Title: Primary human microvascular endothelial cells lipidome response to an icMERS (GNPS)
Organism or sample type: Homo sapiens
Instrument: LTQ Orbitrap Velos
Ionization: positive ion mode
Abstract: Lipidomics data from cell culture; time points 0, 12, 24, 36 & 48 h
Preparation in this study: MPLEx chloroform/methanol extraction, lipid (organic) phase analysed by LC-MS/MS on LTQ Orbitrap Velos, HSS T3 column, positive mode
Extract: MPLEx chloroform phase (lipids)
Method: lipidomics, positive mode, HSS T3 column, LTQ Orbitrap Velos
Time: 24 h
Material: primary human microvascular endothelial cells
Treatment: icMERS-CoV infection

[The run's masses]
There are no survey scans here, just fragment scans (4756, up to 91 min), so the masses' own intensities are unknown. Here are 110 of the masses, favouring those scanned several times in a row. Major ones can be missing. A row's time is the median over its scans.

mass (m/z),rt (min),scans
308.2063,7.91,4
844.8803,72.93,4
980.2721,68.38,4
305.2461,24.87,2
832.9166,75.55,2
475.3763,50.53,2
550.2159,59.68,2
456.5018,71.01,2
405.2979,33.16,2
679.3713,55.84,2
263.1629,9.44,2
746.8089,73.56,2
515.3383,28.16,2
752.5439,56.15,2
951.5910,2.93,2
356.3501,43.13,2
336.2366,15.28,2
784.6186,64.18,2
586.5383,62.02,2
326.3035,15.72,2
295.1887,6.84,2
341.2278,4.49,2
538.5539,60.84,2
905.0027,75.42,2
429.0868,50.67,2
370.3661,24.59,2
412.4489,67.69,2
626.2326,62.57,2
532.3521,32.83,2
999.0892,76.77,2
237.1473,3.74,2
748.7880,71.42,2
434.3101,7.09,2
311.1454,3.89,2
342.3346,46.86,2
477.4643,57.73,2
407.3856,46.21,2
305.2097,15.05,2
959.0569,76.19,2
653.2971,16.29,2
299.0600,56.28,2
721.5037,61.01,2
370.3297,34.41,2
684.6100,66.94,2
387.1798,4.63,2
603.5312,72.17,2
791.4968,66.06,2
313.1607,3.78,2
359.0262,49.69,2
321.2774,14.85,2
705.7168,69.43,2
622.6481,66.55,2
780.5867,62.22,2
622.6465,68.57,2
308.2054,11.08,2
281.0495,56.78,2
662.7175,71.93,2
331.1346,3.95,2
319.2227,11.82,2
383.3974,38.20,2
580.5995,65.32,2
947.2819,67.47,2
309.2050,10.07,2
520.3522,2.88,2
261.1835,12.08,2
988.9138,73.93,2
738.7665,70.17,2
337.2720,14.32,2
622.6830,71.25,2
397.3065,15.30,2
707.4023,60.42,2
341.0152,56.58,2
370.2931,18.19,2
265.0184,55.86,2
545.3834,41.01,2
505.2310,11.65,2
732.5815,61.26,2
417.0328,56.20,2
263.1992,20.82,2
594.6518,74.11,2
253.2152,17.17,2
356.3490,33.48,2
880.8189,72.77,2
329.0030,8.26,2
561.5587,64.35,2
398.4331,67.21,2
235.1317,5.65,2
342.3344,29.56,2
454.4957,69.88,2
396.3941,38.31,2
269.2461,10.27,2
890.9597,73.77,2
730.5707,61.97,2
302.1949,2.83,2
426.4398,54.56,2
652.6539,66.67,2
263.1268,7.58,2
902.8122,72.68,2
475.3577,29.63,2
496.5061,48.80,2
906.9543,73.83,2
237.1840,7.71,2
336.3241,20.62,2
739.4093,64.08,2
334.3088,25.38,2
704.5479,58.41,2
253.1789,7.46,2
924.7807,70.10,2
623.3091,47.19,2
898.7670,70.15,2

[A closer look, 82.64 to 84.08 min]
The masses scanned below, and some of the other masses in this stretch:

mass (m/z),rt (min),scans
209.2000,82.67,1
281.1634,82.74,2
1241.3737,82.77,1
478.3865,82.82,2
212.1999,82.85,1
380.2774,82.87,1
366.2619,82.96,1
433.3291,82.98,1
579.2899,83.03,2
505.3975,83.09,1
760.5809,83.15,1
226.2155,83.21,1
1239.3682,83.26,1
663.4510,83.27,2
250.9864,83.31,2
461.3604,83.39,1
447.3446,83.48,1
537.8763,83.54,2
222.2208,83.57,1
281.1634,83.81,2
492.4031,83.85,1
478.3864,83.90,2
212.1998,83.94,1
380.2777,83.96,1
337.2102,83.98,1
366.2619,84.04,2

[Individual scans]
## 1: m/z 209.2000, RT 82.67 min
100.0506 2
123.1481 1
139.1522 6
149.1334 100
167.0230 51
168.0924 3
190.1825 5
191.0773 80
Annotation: Likely siloxane background ion. This scan alone may not settle the call.

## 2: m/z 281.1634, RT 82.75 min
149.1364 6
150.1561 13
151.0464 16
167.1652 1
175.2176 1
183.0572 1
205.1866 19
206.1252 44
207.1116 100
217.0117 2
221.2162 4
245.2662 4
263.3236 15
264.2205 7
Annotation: Ion formula probably C18H21N2O+. This scan alone may not settle the call. Much of the strong signal is not assigned to this ion.

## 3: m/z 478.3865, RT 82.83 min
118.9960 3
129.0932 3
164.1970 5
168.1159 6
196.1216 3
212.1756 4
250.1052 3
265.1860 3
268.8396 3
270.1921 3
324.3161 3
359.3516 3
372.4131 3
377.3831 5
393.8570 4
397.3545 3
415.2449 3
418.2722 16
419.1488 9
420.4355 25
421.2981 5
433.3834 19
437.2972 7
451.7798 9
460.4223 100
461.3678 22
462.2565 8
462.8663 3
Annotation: Ion formula probably C29H52NO4+. This scan alone may not settle the call. Much of the strong signal is not assigned to this ion.

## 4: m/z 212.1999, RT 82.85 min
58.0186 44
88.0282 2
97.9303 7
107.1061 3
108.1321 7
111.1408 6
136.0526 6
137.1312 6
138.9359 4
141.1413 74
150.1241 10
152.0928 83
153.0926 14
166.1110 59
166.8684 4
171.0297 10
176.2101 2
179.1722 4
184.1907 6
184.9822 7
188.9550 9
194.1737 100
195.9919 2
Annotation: Ion formula probably C13H26NO+. Much of the strong signal is not assigned to this ion.

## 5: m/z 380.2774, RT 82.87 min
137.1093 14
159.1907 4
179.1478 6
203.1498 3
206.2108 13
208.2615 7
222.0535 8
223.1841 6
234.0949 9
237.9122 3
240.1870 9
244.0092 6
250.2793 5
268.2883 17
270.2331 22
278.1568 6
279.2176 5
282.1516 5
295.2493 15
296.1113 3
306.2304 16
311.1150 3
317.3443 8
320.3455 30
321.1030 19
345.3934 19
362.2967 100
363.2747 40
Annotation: Ion formula probably C22H38NO4+.

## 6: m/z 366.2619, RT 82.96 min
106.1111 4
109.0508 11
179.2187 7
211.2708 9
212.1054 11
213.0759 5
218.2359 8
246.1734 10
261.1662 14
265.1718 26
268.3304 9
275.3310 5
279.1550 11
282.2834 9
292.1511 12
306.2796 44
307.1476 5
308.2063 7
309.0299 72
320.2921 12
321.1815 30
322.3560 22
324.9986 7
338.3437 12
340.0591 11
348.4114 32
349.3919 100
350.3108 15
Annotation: Ion formula probably C21H36NO4+.

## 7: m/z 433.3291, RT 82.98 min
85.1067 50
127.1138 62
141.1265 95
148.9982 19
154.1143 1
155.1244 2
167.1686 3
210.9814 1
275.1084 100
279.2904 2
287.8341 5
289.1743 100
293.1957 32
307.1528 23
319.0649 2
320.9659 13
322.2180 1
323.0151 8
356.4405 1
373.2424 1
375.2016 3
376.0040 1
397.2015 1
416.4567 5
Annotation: Ion formula probably C27H45O4+. Much of the strong signal is not assigned to this ion.

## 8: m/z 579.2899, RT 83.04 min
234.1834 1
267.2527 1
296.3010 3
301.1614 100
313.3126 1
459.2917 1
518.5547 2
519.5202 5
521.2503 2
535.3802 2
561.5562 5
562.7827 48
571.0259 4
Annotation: Ion formula probably C32H44NaO8+.
Candidates for C32H44O8 [M+Na]+, with the chance of each: Cucurbitacin E, CC(=O)OC(C)(C)C=CC(=O)C(C)(O)C1C(O)CC2(C)C3CC=C4C(C=C(O)C(=O)C4(C)C)C3(C)C(=O)CC12C (14%) | other (86%)
Peak assignments: 301.1614 = C13H26NaO6+

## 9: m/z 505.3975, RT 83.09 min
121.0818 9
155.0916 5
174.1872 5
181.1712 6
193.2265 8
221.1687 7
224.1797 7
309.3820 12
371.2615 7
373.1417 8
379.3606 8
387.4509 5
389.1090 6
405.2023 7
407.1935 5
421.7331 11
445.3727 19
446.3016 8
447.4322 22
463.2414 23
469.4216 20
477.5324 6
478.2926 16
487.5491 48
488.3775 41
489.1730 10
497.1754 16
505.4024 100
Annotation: Neutral losses: HCl to 469.4216. Fragments with one fitting formula: 155.0916 C6H11N4O+.

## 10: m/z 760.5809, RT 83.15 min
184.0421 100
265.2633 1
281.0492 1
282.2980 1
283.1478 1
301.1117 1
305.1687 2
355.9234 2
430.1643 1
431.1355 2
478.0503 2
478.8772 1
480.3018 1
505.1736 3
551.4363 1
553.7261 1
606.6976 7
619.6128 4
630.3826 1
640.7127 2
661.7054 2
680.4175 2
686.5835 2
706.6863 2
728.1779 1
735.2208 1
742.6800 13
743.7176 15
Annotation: Ion formula probably C42H83NO8P+. Likely class: Glycerophospholipids.

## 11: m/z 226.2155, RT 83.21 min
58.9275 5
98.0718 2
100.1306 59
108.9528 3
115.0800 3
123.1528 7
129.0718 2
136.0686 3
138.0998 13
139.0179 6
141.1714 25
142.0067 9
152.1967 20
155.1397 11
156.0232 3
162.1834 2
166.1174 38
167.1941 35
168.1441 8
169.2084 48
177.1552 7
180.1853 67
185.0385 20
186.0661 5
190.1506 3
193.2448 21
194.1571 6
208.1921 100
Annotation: Ion formula probably C14H28NO+. This ion alone may not settle the call. Much of the strong signal is not assigned to this ion.

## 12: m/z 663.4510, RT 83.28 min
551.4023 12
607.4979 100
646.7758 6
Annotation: Ion formula C42H64O4P+; adduct and structure open. This scan alone may not settle the call. Much of the strong signal is not assigned to this ion.

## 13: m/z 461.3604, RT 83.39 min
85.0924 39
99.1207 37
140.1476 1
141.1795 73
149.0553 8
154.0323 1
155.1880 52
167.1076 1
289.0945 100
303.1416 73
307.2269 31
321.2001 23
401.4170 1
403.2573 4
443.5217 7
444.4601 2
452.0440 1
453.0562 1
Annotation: Ion formula probably C29H49O4+. This scan alone may not settle the call. Much of the strong signal is not assigned to this ion.

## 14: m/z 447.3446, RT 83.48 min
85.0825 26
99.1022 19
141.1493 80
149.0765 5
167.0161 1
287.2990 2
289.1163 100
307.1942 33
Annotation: Ion formula probably C28H47O4+. Much of the strong signal is not assigned to this ion.

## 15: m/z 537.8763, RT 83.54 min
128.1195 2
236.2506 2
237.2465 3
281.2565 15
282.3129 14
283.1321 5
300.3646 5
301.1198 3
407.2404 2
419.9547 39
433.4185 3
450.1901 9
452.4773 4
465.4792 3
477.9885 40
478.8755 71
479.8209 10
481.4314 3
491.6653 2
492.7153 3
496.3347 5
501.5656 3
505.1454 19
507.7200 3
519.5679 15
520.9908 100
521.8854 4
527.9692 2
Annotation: Likely inorganic or metal-containing ion. This scan alone may not settle the call.

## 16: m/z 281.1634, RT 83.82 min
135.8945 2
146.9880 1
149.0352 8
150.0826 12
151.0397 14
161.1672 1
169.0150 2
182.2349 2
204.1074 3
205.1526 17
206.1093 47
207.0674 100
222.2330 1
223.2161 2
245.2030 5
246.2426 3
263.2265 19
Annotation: C18H21N2O+; most likely C18H20N2O as [M+H]+. No structure assigned.

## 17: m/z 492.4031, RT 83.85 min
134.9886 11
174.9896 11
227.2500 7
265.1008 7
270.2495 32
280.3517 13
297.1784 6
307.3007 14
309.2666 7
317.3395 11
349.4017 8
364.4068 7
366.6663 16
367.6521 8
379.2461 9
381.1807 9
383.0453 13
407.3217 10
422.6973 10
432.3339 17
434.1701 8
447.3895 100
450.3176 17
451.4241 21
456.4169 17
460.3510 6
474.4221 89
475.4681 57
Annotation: Ion formula probably C30H54NO4+. This scan alone may not settle the call. Much of the strong signal is not assigned to this ion.

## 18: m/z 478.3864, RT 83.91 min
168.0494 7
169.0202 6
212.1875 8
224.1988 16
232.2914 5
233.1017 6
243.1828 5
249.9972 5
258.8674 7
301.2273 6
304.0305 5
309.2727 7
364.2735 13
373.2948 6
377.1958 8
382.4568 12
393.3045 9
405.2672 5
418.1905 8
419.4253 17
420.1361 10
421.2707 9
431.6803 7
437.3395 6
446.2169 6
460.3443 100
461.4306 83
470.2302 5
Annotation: Ion formula probably C29H52NO4+. This scan alone may not settle the call.

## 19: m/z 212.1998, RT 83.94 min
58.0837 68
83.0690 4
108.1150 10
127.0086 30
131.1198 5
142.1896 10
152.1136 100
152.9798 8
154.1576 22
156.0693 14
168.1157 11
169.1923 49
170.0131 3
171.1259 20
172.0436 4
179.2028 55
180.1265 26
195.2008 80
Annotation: Ion formula probably C13H26NO+. This scan alone may not settle the call.

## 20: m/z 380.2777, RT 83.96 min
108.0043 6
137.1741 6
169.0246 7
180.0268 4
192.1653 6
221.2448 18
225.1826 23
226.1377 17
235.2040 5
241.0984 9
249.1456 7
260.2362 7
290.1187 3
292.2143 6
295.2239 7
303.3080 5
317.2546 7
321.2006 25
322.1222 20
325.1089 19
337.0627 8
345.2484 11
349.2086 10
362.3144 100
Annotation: Ion formula probably C22H38NO4+. This scan alone may not settle the call.

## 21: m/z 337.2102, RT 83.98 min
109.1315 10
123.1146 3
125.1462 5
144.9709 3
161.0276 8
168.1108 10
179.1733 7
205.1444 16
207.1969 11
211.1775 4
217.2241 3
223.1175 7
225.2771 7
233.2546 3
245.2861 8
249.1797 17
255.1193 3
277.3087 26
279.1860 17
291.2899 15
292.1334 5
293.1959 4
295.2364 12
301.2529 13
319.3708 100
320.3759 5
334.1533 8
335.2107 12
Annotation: Ion formula probably C18H29N2O4+. This scan alone may not settle the call. Much of the strong signal is not assigned to this ion.

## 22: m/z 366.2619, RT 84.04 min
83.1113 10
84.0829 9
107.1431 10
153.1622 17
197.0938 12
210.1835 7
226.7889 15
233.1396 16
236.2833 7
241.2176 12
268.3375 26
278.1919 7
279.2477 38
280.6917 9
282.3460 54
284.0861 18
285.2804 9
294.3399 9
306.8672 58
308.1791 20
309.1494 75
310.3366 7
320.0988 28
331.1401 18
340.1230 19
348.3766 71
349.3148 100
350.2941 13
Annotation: Ion formula probably C21H36NO4+. Much of the strong signal is not assigned to this ion.

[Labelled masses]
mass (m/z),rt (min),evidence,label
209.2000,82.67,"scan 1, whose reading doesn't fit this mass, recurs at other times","not assigned (perhaps background, or a peak's tail)"
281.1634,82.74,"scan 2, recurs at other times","tentatively C18H21N2O+ (the spectrum may be mixed) (perhaps background, or a peak's tail)"
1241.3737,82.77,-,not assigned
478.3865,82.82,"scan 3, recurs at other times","tentatively C29H52NO4+ (the spectrum may be mixed) (perhaps background, or a peak's tail)"
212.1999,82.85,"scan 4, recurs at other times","tentatively C13H26NO+ (the spectrum may be mixed) (perhaps background, or a peak's tail)"
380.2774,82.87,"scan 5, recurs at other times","tentatively C22H38NO4+ (perhaps background, or a peak's tail)"
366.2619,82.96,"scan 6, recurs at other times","tentatively C21H36NO4+ (perhaps background, or a peak's tail)"
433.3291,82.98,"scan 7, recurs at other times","tentatively C27H45O4+ (the spectrum may be mixed) (perhaps background, or a peak's tail)"
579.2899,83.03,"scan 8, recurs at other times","tentatively C32H44NaO8+ (perhaps background, or a peak's tail)"
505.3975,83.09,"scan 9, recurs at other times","not assigned (perhaps background, or a peak's tail)"
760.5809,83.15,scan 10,tentatively C42H83NO8P+
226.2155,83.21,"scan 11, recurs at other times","tentatively C14H28NO+ (the spectrum may be mixed) (perhaps background, or a peak's tail)"
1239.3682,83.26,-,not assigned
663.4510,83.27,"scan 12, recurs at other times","probably C42H64O4P+ (the spectrum may be mixed) (perhaps background, or a peak's tail)"
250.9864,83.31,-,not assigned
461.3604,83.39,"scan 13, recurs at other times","tentatively C29H49O4+ (the spectrum may be mixed) (perhaps background, or a peak's tail)"
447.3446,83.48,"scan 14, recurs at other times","tentatively C28H47O4+ (the spectrum may be mixed) (perhaps background, or a peak's tail)"
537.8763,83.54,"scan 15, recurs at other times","probably an inorganic or metal-containing ion (perhaps background, or a peak's tail)"
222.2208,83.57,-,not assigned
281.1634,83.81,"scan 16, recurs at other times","probably C18H20N2O [M+H]+ (perhaps background, or a peak's tail)"
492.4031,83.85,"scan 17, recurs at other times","tentatively C30H54NO4+ (the spectrum may be mixed) (perhaps background, or a peak's tail)"
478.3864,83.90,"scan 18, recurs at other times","tentatively C29H52NO4+ (perhaps background, or a peak's tail)"
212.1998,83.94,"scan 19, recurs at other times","tentatively C13H26NO+ (perhaps background, or a peak's tail)"
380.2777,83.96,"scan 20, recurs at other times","tentatively C22H38NO4+ (perhaps background, or a peak's tail)"
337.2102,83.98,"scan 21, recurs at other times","tentatively C18H29N2O4+ (the spectrum may be mixed) (perhaps background, or a peak's tail)"
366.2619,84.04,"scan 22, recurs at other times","tentatively C21H36NO4+ (the spectrum may be mixed) (perhaps background, or a peak's tail)"